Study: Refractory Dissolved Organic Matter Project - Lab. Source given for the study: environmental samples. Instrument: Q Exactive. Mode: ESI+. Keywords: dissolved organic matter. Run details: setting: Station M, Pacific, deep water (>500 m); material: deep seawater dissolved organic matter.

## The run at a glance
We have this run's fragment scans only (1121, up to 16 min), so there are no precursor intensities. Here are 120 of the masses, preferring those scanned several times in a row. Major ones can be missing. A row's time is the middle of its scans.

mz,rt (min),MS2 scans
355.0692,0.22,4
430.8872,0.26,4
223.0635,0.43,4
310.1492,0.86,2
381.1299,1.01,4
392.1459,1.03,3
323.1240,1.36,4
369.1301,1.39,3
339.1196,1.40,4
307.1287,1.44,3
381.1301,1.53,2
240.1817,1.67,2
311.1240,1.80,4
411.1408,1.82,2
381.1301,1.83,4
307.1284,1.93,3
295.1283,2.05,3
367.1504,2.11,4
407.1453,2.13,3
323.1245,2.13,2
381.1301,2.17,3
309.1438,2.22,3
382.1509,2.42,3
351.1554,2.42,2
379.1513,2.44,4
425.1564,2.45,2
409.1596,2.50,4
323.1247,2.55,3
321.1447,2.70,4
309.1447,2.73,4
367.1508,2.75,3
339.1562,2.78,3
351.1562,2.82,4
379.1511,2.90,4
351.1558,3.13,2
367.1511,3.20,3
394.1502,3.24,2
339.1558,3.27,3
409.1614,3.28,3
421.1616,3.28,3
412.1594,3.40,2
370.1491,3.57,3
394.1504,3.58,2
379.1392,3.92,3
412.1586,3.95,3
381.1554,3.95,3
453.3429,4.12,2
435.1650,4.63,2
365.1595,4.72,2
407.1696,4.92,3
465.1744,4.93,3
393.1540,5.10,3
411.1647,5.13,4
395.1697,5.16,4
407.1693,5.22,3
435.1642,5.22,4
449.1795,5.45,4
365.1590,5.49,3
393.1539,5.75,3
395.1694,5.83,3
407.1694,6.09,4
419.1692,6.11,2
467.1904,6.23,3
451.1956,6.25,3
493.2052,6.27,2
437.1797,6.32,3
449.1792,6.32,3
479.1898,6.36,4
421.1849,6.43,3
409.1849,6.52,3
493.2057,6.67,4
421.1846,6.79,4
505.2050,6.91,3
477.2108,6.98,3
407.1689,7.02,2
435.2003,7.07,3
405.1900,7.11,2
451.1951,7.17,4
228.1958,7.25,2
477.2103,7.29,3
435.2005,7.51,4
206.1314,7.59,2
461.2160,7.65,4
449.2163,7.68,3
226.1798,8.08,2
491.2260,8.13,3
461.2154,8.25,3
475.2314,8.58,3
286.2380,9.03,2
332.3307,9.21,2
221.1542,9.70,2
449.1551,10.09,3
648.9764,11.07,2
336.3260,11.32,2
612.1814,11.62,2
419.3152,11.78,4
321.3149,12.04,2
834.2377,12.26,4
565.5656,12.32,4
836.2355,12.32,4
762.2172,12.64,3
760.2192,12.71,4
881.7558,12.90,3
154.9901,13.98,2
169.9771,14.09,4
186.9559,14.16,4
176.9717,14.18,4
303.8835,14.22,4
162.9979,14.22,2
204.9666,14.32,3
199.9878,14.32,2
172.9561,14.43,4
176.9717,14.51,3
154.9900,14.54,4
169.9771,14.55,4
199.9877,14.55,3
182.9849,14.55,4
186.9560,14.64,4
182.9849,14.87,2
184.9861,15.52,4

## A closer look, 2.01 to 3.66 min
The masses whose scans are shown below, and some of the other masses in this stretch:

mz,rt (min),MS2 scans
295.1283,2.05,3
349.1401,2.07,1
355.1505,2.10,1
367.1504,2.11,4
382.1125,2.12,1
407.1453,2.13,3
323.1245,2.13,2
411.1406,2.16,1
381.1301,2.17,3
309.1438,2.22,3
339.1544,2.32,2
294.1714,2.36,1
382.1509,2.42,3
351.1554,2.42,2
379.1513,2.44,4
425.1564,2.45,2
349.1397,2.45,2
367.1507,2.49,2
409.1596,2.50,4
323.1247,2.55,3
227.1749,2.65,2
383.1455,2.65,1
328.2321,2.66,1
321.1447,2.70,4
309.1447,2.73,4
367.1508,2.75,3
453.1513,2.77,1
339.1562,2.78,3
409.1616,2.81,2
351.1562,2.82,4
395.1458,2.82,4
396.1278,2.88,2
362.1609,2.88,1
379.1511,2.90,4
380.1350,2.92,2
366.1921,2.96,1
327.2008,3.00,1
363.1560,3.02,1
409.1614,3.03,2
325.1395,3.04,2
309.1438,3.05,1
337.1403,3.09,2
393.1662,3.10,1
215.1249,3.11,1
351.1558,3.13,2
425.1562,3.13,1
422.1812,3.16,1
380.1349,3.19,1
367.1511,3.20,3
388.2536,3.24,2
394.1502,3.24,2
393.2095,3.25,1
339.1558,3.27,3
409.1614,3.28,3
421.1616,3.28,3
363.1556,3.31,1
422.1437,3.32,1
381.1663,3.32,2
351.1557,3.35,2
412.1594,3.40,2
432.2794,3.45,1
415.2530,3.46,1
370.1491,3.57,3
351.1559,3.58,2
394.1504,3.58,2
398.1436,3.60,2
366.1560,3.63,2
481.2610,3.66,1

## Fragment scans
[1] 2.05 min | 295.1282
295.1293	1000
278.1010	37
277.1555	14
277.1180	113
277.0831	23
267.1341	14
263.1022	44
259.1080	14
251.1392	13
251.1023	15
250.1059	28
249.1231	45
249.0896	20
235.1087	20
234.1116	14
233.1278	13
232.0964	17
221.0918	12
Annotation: The ion is C14H19N2O5+.
Annotated peaks:
- 221.0918 = C11H13N2O3+
- 232.0964 = C13H14NO3+
- 233.1278 = C13H17N2O2+
- 234.1116 = C13H16NO3+
- 249.1231 = C13H17N2O3+
- 250.1059 = C13H16NO4+
- 251.1023 = C12H15N2O4+
- 263.1022 = C13H15N2O4+
- 277.1180 = C14H17N2O4+
- 278.1010 = C14H16NO5+
- 295.1293 = C14H19N2O5+ precursor

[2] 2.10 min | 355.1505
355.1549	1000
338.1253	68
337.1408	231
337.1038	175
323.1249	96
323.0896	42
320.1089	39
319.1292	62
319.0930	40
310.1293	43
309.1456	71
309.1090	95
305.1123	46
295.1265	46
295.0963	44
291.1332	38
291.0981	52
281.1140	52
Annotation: Mass differences fit 2 H2O to 319.1292, CH3NO to 310.1293, CH2O2 to 309.1456, C2H6O to 309.1090. No formula scored well. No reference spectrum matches.

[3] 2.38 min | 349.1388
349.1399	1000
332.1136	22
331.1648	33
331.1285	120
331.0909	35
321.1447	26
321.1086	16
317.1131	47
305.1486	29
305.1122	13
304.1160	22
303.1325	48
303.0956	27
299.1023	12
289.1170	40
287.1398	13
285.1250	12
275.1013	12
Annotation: The ion is best explained as C17H21N2O6+.
Annotated peaks:
- 275.1013 = C14H15N2O4+
- 289.1170 = C15H17N2O4+
- 299.1023 = C16H15N2O4+
- 303.0956 = C15H15N2O5+
- 303.1325 = C16H19N2O4+
- 304.1160 = C16H18NO5+
- 305.1122 = C15H17N2O5+
- 305.1486 = C16H21N2O4+
- 317.1131 = C16H17N2O5+
- 331.1285 = C17H19N2O5+
- 349.1399 = C17H21N2O6+ precursor

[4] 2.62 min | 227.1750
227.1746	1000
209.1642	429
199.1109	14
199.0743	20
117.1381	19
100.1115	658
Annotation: The ion is C12H23N2O2+.
Annotated peaks:
- 100.1115 = C6H14N+
- 209.1642 = C12H21N2O+
- 227.1746 = C12H23N2O2+ precursor

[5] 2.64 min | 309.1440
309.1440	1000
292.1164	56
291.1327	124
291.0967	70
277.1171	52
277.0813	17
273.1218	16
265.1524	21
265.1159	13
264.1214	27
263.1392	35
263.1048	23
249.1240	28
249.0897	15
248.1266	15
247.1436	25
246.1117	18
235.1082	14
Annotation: The ion is C15H21N2O5+.
Annotated peaks:
- 246.1117 = C14H16NO3+
- 247.1436 = C14H19N2O2+
- 248.1266 = C14H18NO3+
- 264.1214 = C14H18NO4+
- 265.1524 = C14H21N2O3+
- 273.1218 = C15H17N2O3+
- 277.1171 = C14H17N2O4+
- 291.1327 = C15H19N2O4+
- 292.1164 = C15H18NO5+
- 309.1440 = C15H21N2O5+ precursor

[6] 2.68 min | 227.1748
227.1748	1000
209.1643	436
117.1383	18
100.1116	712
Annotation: The ion is C12H23N2O2+.
Annotated peaks:
- 100.1116 = C6H14N+
- 209.1643 = C12H21N2O+
- 227.1748 = C12H23N2O2+ precursor

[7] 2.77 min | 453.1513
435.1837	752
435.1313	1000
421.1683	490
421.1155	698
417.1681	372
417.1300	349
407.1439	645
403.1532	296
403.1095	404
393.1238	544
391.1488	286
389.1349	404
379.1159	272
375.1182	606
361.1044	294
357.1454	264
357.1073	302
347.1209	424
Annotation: Best ion formula, uncertain: C23H26NaO8+.

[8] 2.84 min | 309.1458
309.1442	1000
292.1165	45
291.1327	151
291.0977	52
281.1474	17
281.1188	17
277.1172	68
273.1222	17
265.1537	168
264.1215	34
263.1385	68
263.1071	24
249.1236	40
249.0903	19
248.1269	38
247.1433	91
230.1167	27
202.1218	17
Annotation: The ion is C15H21N2O5+.
Annotated peaks:
- 202.1218 = C13H16NO+
- 230.1167 = C14H16NO2+
- 247.1433 = C14H19N2O2+
- 248.1269 = C14H18NO3+
- 263.1385 = C14H19N2O3+
- 264.1215 = C14H18NO4+
- 265.1537 = C14H21N2O3+
- 273.1222 = C15H17N2O3+
- 277.1172 = C14H17N2O4+
- 281.1474 = C14H21N2O4+
- 291.1327 = C15H19N2O4+
- 292.1165 = C15H18NO5+
- 309.1442 = C15H21N2O5+ precursor

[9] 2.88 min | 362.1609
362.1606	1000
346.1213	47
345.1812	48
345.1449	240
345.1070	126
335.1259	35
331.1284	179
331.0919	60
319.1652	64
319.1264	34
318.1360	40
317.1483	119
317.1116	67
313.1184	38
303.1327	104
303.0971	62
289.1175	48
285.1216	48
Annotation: Likely metal adduct ion.

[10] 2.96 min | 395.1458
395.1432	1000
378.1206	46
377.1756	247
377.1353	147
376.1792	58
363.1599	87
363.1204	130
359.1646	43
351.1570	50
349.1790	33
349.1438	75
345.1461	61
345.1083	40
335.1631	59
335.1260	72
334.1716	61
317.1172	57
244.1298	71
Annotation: Best ion formula, uncertain: C21H24NaO6+. A better scan would help confirm this.

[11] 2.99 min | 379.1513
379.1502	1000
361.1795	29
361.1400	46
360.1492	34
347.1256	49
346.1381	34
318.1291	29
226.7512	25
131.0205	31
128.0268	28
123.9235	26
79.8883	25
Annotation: Best ion formula, uncertain: C21H24NaO5+.

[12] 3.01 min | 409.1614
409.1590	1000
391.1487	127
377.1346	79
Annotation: Best ion formula, uncertain: C22H26NaO6+.
Annotated peaks:
- 377.1346 = C21H22NaO5+
- 391.1487 = C22H24NaO5+
- 409.1590 = C22H26NaO6+ precursor

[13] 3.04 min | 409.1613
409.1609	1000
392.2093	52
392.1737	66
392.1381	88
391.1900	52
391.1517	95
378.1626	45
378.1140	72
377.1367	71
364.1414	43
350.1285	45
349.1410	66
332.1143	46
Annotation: Best ion formula, uncertain: C22H26NaO6+. A better scan would help confirm this.

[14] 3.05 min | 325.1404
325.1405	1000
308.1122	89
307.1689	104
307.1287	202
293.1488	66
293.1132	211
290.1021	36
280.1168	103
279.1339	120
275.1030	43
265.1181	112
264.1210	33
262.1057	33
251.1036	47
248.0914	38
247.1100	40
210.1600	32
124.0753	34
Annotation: Mass differences fit H2O to 307.1287, CH4O to 293.1132, CH2O2 to 279.1339, C2H4O2 to 265.1181. By mass alone: 124.0753 C7H10NO+. Tentative formulas, best first: C18H22NaO4+, score 0.15. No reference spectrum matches.

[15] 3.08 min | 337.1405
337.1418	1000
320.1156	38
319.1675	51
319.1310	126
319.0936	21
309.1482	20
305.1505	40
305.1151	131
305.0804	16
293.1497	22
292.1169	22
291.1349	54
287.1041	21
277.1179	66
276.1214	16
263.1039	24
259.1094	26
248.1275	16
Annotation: Mass differences fit CO2 to 293.1497, CH2O2 to 291.1349, C2H4O2 to 277.1179. No formula scored well. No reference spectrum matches.

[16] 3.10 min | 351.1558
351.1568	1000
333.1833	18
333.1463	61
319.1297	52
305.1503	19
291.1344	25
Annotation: The ion is C20H24NaO4+.
Annotated peaks:
- 291.1344 = C18H20NaO2+
- 305.1503 = C19H22NaO2+
- 319.1297 = C19H20NaO3+
- 351.1568 = C20H24NaO4+ precursor

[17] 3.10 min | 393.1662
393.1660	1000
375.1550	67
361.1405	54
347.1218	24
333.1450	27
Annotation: Best ion formula, uncertain: C22H26NaO5+. A better scan would help confirm this.
Annotated peaks:
- 333.1450 = C20H22NaO3+
- 361.1405 = C21H22NaO4+
- 375.1550 = C22H24NaO4+
- 393.1660 = C22H26NaO5+ precursor

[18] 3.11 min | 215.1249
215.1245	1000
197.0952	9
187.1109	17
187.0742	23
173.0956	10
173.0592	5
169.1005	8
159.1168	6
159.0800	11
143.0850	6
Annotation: No formula scored well. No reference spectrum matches.

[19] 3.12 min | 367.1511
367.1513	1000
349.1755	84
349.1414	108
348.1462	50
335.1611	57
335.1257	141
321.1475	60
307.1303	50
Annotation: Best ion formula, uncertain: C20H24NaO5+. A better scan would help confirm this.

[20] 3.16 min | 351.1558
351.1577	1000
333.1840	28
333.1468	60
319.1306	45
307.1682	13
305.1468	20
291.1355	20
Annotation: Likely metal adduct ion.

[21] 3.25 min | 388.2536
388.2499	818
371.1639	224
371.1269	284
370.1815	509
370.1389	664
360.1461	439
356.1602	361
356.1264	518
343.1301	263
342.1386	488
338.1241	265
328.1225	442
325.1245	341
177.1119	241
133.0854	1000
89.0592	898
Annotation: Likely Octaethylene glycol, OCCOCCOCCOCCOCCOCCOCCOCCO (C16H34O9, [M+NH4]+).

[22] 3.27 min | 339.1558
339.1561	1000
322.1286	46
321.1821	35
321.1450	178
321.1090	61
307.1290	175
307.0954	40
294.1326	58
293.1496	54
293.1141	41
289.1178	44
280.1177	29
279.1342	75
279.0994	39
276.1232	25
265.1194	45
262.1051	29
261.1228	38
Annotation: Best formula C17H18N6O2 as [M+H]+; not identified further.
Annotated peaks:
- 265.1194 = C14H13N6+
- 276.1232 = C16H14N5+
- 279.0994 = C16H13N3O2+•
- 279.1342 = C15H15N6+
- 280.1177 = C15H14N5O+
- 289.1178 = C16H13N6+
- 293.1141 = C15H13N6O+
- 293.1496 = C16H17N6+
- 294.1326 = C16H16N5O+
- 307.1290 = C16H15N6O+
- 321.1450 = C17H17N6O+
- 322.1286 = C17H16N5O2+
- 339.1561 = C17H19N6O2+ precursor

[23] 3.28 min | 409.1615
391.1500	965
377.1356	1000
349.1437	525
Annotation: The ion is C22H26NaO6+.
Annotated peaks:
- 377.1356 = C21H22NaO5+
- 391.1500 = C22H24NaO5+

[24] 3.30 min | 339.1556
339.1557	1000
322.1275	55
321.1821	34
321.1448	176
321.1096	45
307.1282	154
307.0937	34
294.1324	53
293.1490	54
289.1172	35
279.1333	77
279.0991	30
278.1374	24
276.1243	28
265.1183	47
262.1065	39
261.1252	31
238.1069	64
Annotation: Mass differences fit NH3 to 322.1275, H2O to 321.1448, CH4O to 307.1282, C2H4O2 to 279.1333. No formula scored well. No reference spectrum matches.

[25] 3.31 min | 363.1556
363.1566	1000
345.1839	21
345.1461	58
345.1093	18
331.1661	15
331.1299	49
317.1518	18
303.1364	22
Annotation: Best ion formula, uncertain: C19H19N6O2+. A better scan would help confirm this.

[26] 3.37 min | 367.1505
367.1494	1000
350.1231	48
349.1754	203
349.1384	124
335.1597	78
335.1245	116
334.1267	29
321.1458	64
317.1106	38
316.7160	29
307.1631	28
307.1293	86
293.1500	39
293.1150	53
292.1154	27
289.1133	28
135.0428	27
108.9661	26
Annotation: Best ion formula, uncertain: C20H24NaO5+.

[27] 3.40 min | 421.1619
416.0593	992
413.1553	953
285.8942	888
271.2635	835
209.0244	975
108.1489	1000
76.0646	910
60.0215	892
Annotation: Best ion formula, uncertain: C23H26NaO6+. A better scan would help confirm this.

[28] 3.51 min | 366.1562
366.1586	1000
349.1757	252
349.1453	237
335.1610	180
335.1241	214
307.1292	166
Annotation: Best ion formula, uncertain: C19H20N5O3+. A better scan would help confirm this.

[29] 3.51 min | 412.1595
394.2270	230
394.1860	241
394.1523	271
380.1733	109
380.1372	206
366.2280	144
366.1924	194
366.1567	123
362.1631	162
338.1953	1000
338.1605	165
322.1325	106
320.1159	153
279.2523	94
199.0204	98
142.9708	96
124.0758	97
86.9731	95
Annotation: Best ion formula, uncertain: C19H26NO9+. A better scan would help confirm this.

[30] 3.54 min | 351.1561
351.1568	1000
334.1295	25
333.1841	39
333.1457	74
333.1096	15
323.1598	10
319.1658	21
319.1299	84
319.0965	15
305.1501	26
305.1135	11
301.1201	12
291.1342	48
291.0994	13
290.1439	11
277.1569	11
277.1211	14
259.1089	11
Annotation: Likely metal adduct ion.

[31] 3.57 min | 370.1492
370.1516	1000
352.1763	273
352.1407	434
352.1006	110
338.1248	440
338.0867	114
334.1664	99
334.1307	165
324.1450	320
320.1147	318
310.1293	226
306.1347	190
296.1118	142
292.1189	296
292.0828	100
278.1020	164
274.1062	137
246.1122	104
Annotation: Best ion formula, uncertain: C17H24NO8+. Another ion of the same compound would help confirm this.

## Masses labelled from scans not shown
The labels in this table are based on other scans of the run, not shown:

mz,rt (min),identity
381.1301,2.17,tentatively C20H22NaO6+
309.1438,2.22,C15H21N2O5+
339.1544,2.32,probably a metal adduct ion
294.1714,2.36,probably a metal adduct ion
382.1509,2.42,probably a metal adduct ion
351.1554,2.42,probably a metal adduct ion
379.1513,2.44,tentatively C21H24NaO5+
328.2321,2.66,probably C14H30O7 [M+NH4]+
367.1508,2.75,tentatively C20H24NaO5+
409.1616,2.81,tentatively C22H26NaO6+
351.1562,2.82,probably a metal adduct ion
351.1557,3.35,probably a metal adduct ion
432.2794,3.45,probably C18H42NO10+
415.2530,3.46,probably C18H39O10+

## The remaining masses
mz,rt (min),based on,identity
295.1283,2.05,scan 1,C14H19N2O5+
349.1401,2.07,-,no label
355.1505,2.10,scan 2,no label
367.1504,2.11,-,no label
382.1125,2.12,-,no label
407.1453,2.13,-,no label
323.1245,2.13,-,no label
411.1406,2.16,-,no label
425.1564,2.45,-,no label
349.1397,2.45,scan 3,C17H21N2O6+
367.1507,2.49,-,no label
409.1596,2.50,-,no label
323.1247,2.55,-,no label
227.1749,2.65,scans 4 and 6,C12H23N2O2+
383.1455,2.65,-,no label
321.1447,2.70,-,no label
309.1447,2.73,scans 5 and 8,C15H21N2O5+
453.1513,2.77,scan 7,tentatively C23H26NaO8+
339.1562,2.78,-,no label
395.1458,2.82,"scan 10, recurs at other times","tentatively C21H24NaO6+ (perhaps background, or a peak's tail)"
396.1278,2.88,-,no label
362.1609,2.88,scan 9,probably a metal adduct ion
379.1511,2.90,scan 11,tentatively C21H24NaO5+
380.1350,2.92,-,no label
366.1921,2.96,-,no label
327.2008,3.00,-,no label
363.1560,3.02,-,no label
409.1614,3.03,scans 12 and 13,tentatively C22H26NaO6+
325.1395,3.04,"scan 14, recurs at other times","no label (perhaps background, or a peak's tail)"
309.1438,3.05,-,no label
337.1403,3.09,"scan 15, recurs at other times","no label (perhaps background, or a peak's tail)"
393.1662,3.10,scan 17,tentatively C22H26NaO5+
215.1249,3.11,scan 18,no label
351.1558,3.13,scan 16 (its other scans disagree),C20H24NaO4+
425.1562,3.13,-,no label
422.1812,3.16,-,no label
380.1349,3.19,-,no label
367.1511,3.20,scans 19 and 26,tentatively C20H24NaO5+
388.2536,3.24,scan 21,"likely Octaethylene glycol, C16H34O9 [M+NH4]+, usually a lab contaminant"
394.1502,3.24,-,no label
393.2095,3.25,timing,"probably [M+Na]+ of the molecule that gives 388.2536 (likely Octaethylene glycol), usually a lab contaminant"
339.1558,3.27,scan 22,probably C17H18N6O2 [M+H]+
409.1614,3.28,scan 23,C22H26NaO6+
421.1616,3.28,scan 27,tentatively C23H26NaO6+
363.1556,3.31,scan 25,tentatively C19H19N6O2+
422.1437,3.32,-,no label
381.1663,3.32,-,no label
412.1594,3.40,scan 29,tentatively C19H26NO9+
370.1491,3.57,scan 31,tentatively C17H24NO8+
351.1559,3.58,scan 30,probably a metal adduct ion
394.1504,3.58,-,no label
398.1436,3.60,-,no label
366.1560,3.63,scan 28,tentatively C19H20N5O3+
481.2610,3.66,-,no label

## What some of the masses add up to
- At 3.24 min, 2 masses probably come from one molecule, likely Octaethylene glycol (C16H34O9), usually a lab contaminant: 388.2536 [M+NH4]+ and 393.2095 [M+Na]+.